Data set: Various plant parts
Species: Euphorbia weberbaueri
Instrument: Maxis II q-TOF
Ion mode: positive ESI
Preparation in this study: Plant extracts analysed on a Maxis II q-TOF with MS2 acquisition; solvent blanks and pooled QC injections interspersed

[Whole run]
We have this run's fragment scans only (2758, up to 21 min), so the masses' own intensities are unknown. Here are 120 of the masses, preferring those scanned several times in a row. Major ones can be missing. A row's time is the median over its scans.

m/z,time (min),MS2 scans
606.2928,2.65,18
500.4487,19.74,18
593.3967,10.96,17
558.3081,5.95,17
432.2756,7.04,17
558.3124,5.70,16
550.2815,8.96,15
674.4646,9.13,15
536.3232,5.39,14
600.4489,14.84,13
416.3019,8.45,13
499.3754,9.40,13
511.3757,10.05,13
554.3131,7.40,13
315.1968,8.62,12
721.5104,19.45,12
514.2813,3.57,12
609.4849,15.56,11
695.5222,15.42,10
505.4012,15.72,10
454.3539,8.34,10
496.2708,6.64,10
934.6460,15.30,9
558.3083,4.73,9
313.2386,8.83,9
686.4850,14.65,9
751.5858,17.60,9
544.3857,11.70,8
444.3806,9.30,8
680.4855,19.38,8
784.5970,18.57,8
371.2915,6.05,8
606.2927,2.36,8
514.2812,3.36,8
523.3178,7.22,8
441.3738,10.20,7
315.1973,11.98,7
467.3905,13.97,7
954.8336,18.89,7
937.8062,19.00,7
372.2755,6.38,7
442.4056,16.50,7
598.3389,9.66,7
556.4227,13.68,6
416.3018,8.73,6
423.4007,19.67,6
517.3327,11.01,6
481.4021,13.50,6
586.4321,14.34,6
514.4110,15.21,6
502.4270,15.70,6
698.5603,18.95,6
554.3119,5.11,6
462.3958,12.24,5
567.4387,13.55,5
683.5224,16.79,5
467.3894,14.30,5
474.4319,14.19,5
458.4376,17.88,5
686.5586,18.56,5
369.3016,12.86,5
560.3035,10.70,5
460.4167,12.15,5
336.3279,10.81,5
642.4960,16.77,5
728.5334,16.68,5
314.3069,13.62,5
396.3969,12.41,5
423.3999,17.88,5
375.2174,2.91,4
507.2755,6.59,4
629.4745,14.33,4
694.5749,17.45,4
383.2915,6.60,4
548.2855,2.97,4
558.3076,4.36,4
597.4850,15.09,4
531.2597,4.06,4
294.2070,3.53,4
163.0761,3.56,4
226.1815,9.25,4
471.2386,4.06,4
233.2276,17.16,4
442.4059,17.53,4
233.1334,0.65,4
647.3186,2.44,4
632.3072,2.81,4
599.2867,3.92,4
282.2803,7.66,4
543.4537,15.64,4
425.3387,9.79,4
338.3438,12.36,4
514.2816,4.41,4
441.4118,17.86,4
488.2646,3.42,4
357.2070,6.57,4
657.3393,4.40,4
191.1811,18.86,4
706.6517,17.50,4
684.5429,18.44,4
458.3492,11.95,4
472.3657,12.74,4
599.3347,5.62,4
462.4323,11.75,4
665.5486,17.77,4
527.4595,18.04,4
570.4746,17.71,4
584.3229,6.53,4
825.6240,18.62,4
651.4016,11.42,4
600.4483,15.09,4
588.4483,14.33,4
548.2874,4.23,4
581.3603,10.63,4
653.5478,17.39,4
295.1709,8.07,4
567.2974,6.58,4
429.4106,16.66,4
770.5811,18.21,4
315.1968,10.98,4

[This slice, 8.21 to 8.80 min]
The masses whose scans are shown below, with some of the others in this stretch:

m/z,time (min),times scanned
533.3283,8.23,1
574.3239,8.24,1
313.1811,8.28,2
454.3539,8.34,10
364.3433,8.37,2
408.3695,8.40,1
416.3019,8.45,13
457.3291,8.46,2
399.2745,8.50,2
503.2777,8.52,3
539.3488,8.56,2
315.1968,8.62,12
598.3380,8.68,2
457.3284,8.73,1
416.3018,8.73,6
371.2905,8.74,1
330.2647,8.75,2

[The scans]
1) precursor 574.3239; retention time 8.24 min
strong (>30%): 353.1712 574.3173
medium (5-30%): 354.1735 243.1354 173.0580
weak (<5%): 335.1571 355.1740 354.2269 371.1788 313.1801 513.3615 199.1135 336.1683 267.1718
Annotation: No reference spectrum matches. Ranked ion formulas (unconfirmed): C28H48NO11+, score 0.23.

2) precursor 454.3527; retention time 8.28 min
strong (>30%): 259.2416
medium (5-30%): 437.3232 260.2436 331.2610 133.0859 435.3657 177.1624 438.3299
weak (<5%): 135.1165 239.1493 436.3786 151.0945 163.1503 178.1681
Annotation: Likely formula C26H44O5 ([M+NH4]+, ion C26H48NO5+). (p = 0.82). Class: Prenol lipids.
Candidates for C26H44O5 [M+NH4]+, with the chance of each:
  CC(C)C1=CC2CCC3C(C)(C(=O)OCCOCCOCCO)CCCC3(C)C2CC1 (in silico) (0.10)
  other (0.90)
Peak assignments:
  135.1165 C10H15+
  177.1624 C13H21+
  259.2416 C19H31+
  437.3232 C26H45O5+

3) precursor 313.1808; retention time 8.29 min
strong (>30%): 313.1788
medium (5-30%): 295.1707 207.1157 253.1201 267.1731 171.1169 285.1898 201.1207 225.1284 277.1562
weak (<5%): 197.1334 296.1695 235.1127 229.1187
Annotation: Best ion formula, uncertain: C20H25O3+. (p = 0.77).
Peak assignments:
  171.1169 C13H15+
  197.1334 C15H17+
  207.1157 C16H15+
  225.1284 C16H17O+
  235.1127 C17H15O+
  253.1201 C17H17O2+
  267.1731 C19H23O+
  277.1562 C20H21O+
  295.1707 C20H23O2+
  313.1788 C20H25O3+ precursor

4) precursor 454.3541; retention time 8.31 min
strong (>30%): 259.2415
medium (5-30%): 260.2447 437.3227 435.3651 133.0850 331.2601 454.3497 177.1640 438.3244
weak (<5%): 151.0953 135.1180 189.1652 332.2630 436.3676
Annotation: Likely formula C26H44O5 ([M+NH4]+, ion C26H48NO5+). (p = 0.93). Class: Prenol lipids.
Candidates for C26H44O5 [M+NH4]+, with the chance of each:
  CC(C)C1CCC2C(=CCC3C(C)(C(=O)OCCOCCOCCO)CCCC23C)C1 (in silico) (0.13)
  other (0.87)
Peak assignments:
  177.1640 C13H21+
  259.2415 C19H31+
  437.3227 C26H45O5+
  454.3497 C26H48NO5+ precursor

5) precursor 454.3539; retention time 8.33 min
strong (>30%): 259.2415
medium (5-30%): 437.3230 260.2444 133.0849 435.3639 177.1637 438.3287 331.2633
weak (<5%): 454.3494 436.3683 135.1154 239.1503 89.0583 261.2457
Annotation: Likely formula C26H44O5 ([M+NH4]+, ion C26H48NO5+). (p = 0.93).
Candidates for C26H44O5 [M+NH4]+, with the chance of each:
  CC(C)C1CCC2C(=CCC3C(C)(C(=O)OCCOCCOCCO)CCCC23C)C1 (in silico) (0.13)
  other (0.87)
Peak assignments:
  177.1637 C13H21+
  259.2415 C19H31+
  437.3230 C26H45O5+
  454.3494 C26H48NO5+ precursor

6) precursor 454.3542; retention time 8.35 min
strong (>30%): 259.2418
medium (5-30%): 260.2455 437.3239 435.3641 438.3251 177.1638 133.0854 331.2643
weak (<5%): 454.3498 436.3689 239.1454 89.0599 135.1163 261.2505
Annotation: Likely formula C26H44O5 ([M+NH4]+, ion C26H48NO5+). (p = 0.93). Class: Prenol lipids.
Candidates for C26H44O5 [M+NH4]+, with the chance of each:
  CC(C)C1CCC2C(=CCC3C(C)(C(=O)OCCOCCOCCO)CCCC23C)C1 (in silico) (0.13)
  other (0.87)
Peak assignments:
  177.1638 C13H21+
  259.2418 C19H31+
  437.3239 C26H45O5+
  454.3498 C26H48NO5+ precursor

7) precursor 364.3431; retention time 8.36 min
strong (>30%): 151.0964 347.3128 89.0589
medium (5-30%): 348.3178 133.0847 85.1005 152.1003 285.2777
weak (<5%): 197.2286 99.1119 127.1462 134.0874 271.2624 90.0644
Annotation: Likely formula C20H42O4 ([M+NH4]+, ion C20H46NO4+). (p = 0.95). Class: Organooxygen compounds.
Candidates for C20H42O4 [M+NH4]+, with the chance of each:
  2-[2-(2-tetradecoxyethoxy)ethoxy]ethanol, CCCCCCCCCCCCCCOCCOCCOCCO (0.47)
  other (0.53)
Peak assignments:
  85.1005 C6H13+
  151.0964 C6H15O4+
  285.2777 C18H37O2+
  347.3128 C20H43O4+

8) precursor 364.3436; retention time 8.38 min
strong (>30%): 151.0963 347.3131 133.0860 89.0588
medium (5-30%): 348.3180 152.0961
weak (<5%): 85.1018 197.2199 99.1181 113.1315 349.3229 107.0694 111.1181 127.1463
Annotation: Likely formula C20H42O4 ([M+NH4]+, ion C20H46NO4+). (p = 0.96). Class: Organooxygen compounds.
Candidates for C20H42O4 [M+NH4]+, with the chance of each:
  2-[2-(2-tetradecoxyethoxy)ethoxy]ethanol, CCCCCCCCCCCCCCOCCOCCOCCO (0.47)
  other (0.53)
Peak assignments:
  85.1018 C6H13+
  151.0963 C6H15O4+
  347.3131 C20H43O4+

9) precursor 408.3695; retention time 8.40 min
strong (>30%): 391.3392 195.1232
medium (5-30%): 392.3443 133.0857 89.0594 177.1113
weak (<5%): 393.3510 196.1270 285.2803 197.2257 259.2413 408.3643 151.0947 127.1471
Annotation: Tentatively 2-[2-[2-(2-tetradecoxyethoxy)ethoxy]ethoxy]ethanol, CCCCCCCCCCCCCCOCCOCCOCCOCCO or a related isomer (C22H46O5, [M+NH4]+). (p = 0.62). Class: Organooxygen compounds.
Peak assignments:
  195.1232 C8H19O5+
  391.3392 C22H47O5+

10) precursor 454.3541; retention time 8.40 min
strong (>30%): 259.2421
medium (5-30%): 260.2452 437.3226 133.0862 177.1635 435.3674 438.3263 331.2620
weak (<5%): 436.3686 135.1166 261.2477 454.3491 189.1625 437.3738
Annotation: Likely formula C26H44O5 ([M+NH4]+, ion C26H48NO5+). (p = 0.93). Class: Prenol lipids.
Candidates for C26H44O5 [M+NH4]+, with the chance of each:
  CC(C)C1CCC2C(=CCC3C(C)(C(=O)OCCOCCOCCO)CCCC23C)C1 (in silico) (0.13)
  other (0.87)
Peak assignments:
  177.1635 C13H21+
  259.2421 C19H31+
  437.3226 C26H45O5+
  454.3491 C26H48NO5+ precursor

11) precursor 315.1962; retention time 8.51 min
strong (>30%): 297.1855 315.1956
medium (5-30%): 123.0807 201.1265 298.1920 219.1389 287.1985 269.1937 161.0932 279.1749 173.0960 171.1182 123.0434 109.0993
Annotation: Ion formula C20H27O3+; adduct and structure open. (p = 0.98).
Peak assignments:
  109.0993 C8H13+
  123.0434 C7H7O2+
  123.0807 C8H11O+
  171.1182 C13H15+
  173.0960 C12H13O+
  201.1265 C14H17O+
  219.1389 C14H19O2+
  279.1749 C20H23O+
  287.1985 C19H27O2+
  297.1855 C20H25O2+
  315.1956 C20H27O3+ precursor

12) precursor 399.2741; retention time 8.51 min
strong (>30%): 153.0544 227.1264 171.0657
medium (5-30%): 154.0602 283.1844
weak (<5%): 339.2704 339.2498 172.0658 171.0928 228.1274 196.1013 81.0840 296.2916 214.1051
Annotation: Best ion formula, uncertain: C22H39O6+. This ion alone may not settle the call. (p = 0.79).
Peak assignments:
  153.0544 C8H9O3+
  171.0657 C8H11O4+
  227.1264 C12H19O4+
  339.2498 C20H35O4+

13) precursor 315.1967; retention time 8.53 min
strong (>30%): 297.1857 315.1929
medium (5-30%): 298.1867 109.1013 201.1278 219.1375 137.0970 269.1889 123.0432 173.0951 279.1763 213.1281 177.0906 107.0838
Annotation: Ion formula C20H27O3+; adduct and structure open. (p = 0.98).
Peak assignments:
  107.0838 C8H11+
  109.1013 C8H13+
  123.0432 C7H7O2+
  137.0970 C9H13O+
  173.0951 C12H13O+
  177.0906 C11H13O2+
  201.1278 C14H17O+
  213.1281 C15H17O+
  219.1375 C14H19O2+
  269.1889 C19H25O+
  279.1763 C20H23O+
  297.1857 C20H25O2+
  315.1929 C20H27O3+ precursor

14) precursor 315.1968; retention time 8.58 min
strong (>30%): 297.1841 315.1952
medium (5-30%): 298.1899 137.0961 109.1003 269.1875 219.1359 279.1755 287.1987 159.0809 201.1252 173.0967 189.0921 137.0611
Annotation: Ion formula C20H27O3+; adduct and structure open. (p = 0.98).
Peak assignments:
  109.1003 C8H13+
  137.0611 C8H9O2+
  137.0961 C9H13O+
  159.0809 C11H11O+
  173.0967 C12H13O+
  189.0921 C12H13O2+
  201.1252 C14H17O+
  219.1359 C14H19O2+
  269.1875 C19H25O+
  279.1755 C20H23O+
  287.1987 C19H27O2+
  297.1841 C20H25O2+
  315.1952 C20H27O3+ precursor

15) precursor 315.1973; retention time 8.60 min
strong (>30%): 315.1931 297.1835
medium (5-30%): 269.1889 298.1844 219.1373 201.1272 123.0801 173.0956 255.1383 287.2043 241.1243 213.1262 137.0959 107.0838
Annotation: Ion formula C20H27O3+; adduct and structure open. (p = 0.98).
Peak assignments:
  107.0838 C8H11+
  123.0801 C8H11O+
  137.0959 C9H13O+
  173.0956 C12H13O+
  201.1272 C14H17O+
  213.1262 C15H17O+
  219.1373 C14H19O2+
  241.1243 C16H17O2+
  255.1383 C17H19O2+
  269.1889 C19H25O+
  297.1835 C20H25O2+
  315.1931 C20H27O3+ precursor

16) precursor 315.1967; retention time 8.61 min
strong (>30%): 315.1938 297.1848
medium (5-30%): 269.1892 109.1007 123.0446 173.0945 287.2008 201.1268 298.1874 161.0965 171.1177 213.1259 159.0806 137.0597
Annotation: Ion formula C20H27O3+; adduct and structure open. (p = 0.98).
Peak assignments:
  109.1007 C8H13+
  123.0446 C7H7O2+
  137.0597 C8H9O2+
  159.0806 C11H11O+
  161.0965 C11H13O+
  171.1177 C13H15+
  173.0945 C12H13O+
  201.1268 C14H17O+
  213.1259 C15H17O+
  269.1892 C19H25O+
  287.2008 C19H27O2+
  297.1848 C20H25O2+
  315.1938 C20H27O3+ precursor

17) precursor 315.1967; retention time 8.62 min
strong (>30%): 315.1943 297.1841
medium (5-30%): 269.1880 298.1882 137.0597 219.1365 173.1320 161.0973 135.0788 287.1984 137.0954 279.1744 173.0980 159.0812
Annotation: Ion formula C20H27O3+; adduct and structure open. (p = 0.98).
Peak assignments:
  135.0788 C9H11O+
  137.0597 C8H9O2+
  137.0954 C9H13O+
  159.0812 C11H11O+
  161.0973 C11H13O+
  173.1320 C13H17+
  219.1365 C14H19O2+
  269.1880 C19H25O+
  279.1744 C20H23O+
  287.1984 C19H27O2+
  297.1841 C20H25O2+
  315.1943 C20H27O3+ precursor

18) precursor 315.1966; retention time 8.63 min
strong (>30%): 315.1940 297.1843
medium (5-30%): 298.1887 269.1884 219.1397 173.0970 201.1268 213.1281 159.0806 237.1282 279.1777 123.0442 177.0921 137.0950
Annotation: Ion formula C20H27O3+; adduct and structure open. (p = 0.98).
Peak assignments:
  123.0442 C7H7O2+
  137.0950 C9H13O+
  159.0806 C11H11O+
  173.0970 C12H13O+
  177.0921 C11H13O2+
  201.1268 C14H17O+
  213.1281 C15H17O+
  219.1397 C14H19O2+
  237.1282 C17H17O+
  269.1884 C19H25O+
  297.1843 C20H25O2+
  315.1940 C20H27O3+ precursor

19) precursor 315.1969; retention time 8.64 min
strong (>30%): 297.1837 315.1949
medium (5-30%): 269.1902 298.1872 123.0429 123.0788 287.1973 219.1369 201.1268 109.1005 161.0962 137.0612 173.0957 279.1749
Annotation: Ion formula C20H27O3+; adduct and structure open. (p = 0.98).
Peak assignments:
  109.1005 C8H13+
  123.0429 C7H7O2+
  123.0788 C8H11O+
  137.0612 C8H9O2+
  161.0962 C11H13O+
  173.0957 C12H13O+
  201.1268 C14H17O+
  219.1369 C14H19O2+
  269.1902 C19H25O+
  279.1749 C20H23O+
  287.1973 C19H27O2+
  297.1837 C20H25O2+
  315.1949 C20H27O3+ precursor

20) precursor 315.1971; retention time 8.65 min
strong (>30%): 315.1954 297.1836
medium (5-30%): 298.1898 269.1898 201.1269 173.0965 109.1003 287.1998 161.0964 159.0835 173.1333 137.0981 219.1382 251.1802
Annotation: Ion formula C20H27O3+; adduct and structure open. (p = 0.98).
Peak assignments:
  109.1003 C8H13+
  161.0964 C11H13O+
  173.0965 C12H13O+
  173.1333 C13H17+
  201.1269 C14H17O+
  219.1382 C14H19O2+
  251.1802 C19H23+
  269.1898 C19H25O+
  287.1998 C19H27O2+
  297.1836 C20H25O2+
  315.1954 C20H27O3+ precursor

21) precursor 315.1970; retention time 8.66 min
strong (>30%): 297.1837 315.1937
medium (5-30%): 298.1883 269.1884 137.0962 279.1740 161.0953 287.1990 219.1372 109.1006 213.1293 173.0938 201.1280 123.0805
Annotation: Ion formula C20H27O3+; adduct and structure open. (p = 0.98).
Peak assignments:
  109.1006 C8H13+
  123.0805 C8H11O+
  137.0962 C9H13O+
  161.0953 C11H13O+
  173.0938 C12H13O+
  201.1280 C14H17O+
  213.1293 C15H17O+
  219.1372 C14H19O2+
  269.1884 C19H25O+
  279.1740 C20H23O+
  287.1990 C19H27O2+
  297.1837 C20H25O2+
  315.1937 C20H27O3+ precursor

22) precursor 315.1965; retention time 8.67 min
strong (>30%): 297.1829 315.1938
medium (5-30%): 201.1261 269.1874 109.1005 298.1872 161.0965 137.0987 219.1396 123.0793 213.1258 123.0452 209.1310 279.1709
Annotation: Ion formula C20H27O3+; adduct and structure open. (p = 0.98).
Peak assignments:
  109.1005 C8H13+
  123.0452 C7H7O2+
  123.0793 C8H11O+
  161.0965 C11H13O+
  201.1261 C14H17O+
  209.1310 C16H17+
  213.1258 C15H17O+
  219.1396 C14H19O2+
  269.1874 C19H25O+
  279.1709 C20H23O+
  297.1829 C20H25O2+
  315.1938 C20H27O3+ precursor

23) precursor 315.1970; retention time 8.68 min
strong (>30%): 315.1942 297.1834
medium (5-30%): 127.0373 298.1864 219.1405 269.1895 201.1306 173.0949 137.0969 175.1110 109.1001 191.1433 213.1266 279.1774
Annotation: Ion formula C20H27O3+; adduct and structure open. (p = 0.98).
Peak assignments:
  109.1001 C8H13+
  127.0373 C6H7O3+
  137.0969 C9H13O+
  173.0949 C12H13O+
  175.1110 C12H15O+
  191.1433 C13H19O+
  213.1266 C15H17O+
  269.1895 C19H25O+
  297.1834 C20H25O2+
  315.1942 C20H27O3+ precursor

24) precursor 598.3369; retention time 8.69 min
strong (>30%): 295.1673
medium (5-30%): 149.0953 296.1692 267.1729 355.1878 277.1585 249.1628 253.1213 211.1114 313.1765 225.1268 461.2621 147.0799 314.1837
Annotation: Likely formula C34H44O8 ([M+NH4]+, ion C34H48NO8+). (p = 0.95). Class: Prenol lipids.
Peak assignments:
  147.0799 C10H11O+
  149.0953 C10H13O+
  211.1114 C15H15O+
  225.1268 C16H17O+
  249.1628 C19H21+
  253.1213 C17H17O2+
  267.1729 C19H23O+
  277.1585 C20H21O+
  295.1673 C20H23O2+
  313.1765 C20H25O3+
  314.1837 C12H28NO8+
  355.1878 C22H27O4+

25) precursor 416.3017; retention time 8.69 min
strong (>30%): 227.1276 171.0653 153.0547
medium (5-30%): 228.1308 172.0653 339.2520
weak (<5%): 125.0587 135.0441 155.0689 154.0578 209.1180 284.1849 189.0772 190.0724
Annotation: Ion formula C22H42NO6+; adduct and structure open. (p = 0.94). Class: Carboxylic acids and derivatives.
Peak assignments:
  125.0587 C7H9O2+
  135.0441 C8H7O2+
  153.0547 C8H9O3+
  155.0689 C8H11O3+
  171.0653 C8H11O4+
  227.1276 C12H19O4+
  339.2520 C20H35O4+

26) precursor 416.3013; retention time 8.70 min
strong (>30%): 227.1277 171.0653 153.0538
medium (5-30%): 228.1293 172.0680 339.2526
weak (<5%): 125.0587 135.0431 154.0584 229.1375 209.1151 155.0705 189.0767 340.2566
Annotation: Ion formula C22H42NO6+; adduct and structure open. (p = 0.94). Class: Carboxylic acids and derivatives.
Peak assignments:
  125.0587 C7H9O2+
  135.0431 C8H7O2+
  153.0538 C8H9O3+
  171.0653 C8H11O4+
  227.1277 C12H19O4+
  339.2526 C20H35O4+

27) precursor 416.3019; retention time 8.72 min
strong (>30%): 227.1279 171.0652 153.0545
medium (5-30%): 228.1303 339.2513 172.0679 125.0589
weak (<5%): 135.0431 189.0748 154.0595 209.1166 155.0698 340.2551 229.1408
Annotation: Ion formula C22H42NO6+; adduct and structure open. (p = 0.94). Class: Carboxylic acids and derivatives.
Peak assignments:
  125.0589 C7H9O2+
  135.0431 C8H7O2+
  153.0545 C8H9O3+
  171.0652 C8H11O4+
  227.1279 C12H19O4+
  339.2513 C20H35O4+

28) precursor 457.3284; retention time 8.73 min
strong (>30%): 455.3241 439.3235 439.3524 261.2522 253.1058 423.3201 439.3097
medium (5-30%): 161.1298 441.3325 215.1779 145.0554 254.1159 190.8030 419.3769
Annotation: Best ion formula, uncertain: C24H45N2O6+. This ion alone may not settle the call.

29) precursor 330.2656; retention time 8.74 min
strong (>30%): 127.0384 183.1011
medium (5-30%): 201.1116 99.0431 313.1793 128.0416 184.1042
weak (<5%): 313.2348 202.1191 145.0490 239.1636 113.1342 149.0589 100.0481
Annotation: Likely formula C18H32O4 ([M+NH4]+, ion C18H36NO4+). (p = 0.94).
Peak assignments:
  99.0431 C5H7O2+
  127.0384 C6H7O3+
  201.1116 C10H17O4+
  313.2348 C18H33O4+

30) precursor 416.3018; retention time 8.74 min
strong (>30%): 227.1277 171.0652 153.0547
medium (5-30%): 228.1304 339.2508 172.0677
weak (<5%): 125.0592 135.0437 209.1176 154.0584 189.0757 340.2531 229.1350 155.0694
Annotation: Ion formula C22H42NO6+; adduct and structure open. (p = 0.94). Class: Carboxylic acids and derivatives.
Peak assignments:
  125.0592 C7H9O2+
  153.0547 C8H9O3+
  171.0652 C8H11O4+
  227.1277 C12H19O4+
  339.2508 C20H35O4+

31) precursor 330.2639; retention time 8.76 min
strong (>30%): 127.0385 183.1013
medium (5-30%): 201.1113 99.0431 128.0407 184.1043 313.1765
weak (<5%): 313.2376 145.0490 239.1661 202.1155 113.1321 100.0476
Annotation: Likely formula C18H32O4 ([M+NH4]+, ion C18H36NO4+). (p = 0.94).
Peak assignments:
  99.0431 C5H7O2+
  127.0385 C6H7O3+
  201.1113 C10H17O4+
  313.2376 C18H33O4+

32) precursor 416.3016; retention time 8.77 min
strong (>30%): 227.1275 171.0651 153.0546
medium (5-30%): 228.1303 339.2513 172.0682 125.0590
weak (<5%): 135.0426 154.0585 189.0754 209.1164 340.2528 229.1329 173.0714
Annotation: Ion formula C22H42NO6+; adduct and structure open. (p = 0.94).
Peak assignments:
  125.0590 C7H9O2+
  135.0426 C8H7O2+
  153.0546 C8H9O3+
  171.0651 C8H11O4+
  227.1275 C12H19O4+
  339.2513 C20H35O4+

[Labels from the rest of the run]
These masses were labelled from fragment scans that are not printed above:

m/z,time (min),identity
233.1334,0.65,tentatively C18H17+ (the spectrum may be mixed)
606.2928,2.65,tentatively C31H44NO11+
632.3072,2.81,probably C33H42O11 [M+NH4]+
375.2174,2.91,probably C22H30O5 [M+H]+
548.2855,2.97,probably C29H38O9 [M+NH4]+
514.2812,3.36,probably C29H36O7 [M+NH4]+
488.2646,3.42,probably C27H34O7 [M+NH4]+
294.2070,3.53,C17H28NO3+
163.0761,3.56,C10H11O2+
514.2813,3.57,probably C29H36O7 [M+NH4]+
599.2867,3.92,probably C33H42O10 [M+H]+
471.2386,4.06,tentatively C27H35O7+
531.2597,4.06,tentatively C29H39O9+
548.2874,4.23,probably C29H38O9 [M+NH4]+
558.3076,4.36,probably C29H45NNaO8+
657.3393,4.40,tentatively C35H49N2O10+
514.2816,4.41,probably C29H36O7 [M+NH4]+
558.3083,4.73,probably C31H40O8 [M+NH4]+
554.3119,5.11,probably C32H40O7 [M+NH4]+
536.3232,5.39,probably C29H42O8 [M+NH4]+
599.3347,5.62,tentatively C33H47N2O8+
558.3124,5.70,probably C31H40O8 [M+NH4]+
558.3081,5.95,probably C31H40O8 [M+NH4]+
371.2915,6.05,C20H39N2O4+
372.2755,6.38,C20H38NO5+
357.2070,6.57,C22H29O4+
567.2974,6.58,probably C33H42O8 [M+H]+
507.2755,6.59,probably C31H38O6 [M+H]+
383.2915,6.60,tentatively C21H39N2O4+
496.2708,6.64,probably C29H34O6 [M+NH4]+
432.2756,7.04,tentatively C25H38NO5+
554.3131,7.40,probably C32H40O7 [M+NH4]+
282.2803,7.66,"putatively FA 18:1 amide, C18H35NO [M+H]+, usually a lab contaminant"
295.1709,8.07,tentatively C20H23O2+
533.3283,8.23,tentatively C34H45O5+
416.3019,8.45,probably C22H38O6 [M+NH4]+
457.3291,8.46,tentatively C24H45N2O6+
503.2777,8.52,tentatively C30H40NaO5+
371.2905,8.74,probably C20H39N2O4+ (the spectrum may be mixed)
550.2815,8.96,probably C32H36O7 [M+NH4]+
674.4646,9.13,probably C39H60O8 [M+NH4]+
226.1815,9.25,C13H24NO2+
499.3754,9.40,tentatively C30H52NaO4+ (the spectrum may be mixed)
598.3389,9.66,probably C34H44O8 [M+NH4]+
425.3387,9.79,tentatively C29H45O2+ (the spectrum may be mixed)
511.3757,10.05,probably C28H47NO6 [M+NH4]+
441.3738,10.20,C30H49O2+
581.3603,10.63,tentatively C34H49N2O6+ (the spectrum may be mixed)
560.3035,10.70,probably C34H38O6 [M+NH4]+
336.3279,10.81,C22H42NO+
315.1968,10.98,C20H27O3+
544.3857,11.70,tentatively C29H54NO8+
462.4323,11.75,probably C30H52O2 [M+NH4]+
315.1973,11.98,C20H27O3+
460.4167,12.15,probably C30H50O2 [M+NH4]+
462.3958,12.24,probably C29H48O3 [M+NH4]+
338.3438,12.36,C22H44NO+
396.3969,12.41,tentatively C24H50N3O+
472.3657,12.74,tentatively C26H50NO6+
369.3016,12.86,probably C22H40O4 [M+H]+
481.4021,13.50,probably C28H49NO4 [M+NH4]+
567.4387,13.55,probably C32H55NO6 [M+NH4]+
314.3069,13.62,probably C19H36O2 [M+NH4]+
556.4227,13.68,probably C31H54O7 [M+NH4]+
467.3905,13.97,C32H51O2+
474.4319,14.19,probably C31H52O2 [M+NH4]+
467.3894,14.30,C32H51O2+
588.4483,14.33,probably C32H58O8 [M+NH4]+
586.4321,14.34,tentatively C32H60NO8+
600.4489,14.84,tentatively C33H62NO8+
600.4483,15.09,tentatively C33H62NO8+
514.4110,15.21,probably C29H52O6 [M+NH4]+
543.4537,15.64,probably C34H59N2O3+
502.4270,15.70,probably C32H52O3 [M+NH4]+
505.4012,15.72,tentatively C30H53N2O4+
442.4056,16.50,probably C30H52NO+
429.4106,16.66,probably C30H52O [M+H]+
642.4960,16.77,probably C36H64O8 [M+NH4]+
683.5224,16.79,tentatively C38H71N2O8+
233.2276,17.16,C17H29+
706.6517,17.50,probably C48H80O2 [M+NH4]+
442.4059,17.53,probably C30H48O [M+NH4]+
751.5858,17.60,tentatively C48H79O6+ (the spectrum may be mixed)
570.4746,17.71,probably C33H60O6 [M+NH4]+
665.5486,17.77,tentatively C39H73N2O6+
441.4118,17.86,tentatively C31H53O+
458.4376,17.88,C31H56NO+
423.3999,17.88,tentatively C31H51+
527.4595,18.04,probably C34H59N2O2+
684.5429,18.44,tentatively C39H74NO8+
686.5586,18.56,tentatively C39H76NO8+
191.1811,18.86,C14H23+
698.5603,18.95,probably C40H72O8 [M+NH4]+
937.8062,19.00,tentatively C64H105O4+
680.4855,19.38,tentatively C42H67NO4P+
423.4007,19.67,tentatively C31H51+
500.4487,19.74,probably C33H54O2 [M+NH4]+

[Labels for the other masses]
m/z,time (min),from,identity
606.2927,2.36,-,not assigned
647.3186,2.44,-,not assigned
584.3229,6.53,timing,probably [M+NH4]+ of the molecule that gives 567.2974 (C33H42O8)
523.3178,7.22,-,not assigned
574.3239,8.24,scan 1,not assigned
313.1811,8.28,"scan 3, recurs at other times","tentatively C20H25O3+ (perhaps background, or a peak's tail)"
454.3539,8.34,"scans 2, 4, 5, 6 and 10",probably C26H44O5 [M+NH4]+
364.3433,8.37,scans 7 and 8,probably C20H42O4 [M+NH4]+
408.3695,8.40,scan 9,"tentatively 2-[2-[2-(2-tetradecoxyethoxy)ethoxy]ethoxy]ethanol or an isomer, C22H46O5 [M+NH4]+, usually a lab contaminant"
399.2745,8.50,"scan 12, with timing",probably [M+H]+ of the molecule that gives 416.3019 (C22H38O6)
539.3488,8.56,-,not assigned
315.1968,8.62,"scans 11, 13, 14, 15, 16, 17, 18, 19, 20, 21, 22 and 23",C20H27O3+
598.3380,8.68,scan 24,probably C34H44O8 [M+NH4]+
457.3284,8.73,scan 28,tentatively C24H45N2O6+
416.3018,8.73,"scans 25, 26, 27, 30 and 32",C22H42NO6+
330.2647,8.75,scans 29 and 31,probably C18H32O4 [M+NH4]+
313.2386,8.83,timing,probably [M+H]+ of the molecule that gives 330.2647 (C18H32O4)
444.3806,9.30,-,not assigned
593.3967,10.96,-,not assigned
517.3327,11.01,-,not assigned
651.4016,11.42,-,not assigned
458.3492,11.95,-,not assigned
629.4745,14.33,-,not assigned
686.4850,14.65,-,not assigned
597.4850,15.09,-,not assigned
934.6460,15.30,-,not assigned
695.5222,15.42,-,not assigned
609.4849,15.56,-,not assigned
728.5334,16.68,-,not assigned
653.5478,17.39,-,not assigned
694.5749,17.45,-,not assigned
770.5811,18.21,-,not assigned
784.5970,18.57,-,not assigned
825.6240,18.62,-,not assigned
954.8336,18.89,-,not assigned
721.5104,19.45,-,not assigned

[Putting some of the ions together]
- At 6.58 min, 2 masses probably come from one molecule, C33H42O8: 567.2974 [M+H]+ and 584.3229 [M+NH4]+.
- At 8.45 min, 2 masses probably come from one molecule, C22H38O6: 416.3019 [M+NH4]+ and 399.2745 [M+H]+.
- At 8.75 min, 2 masses probably come from one molecule, C18H32O4: 330.2647 [M+NH4]+ and 313.2386 [M+H]+.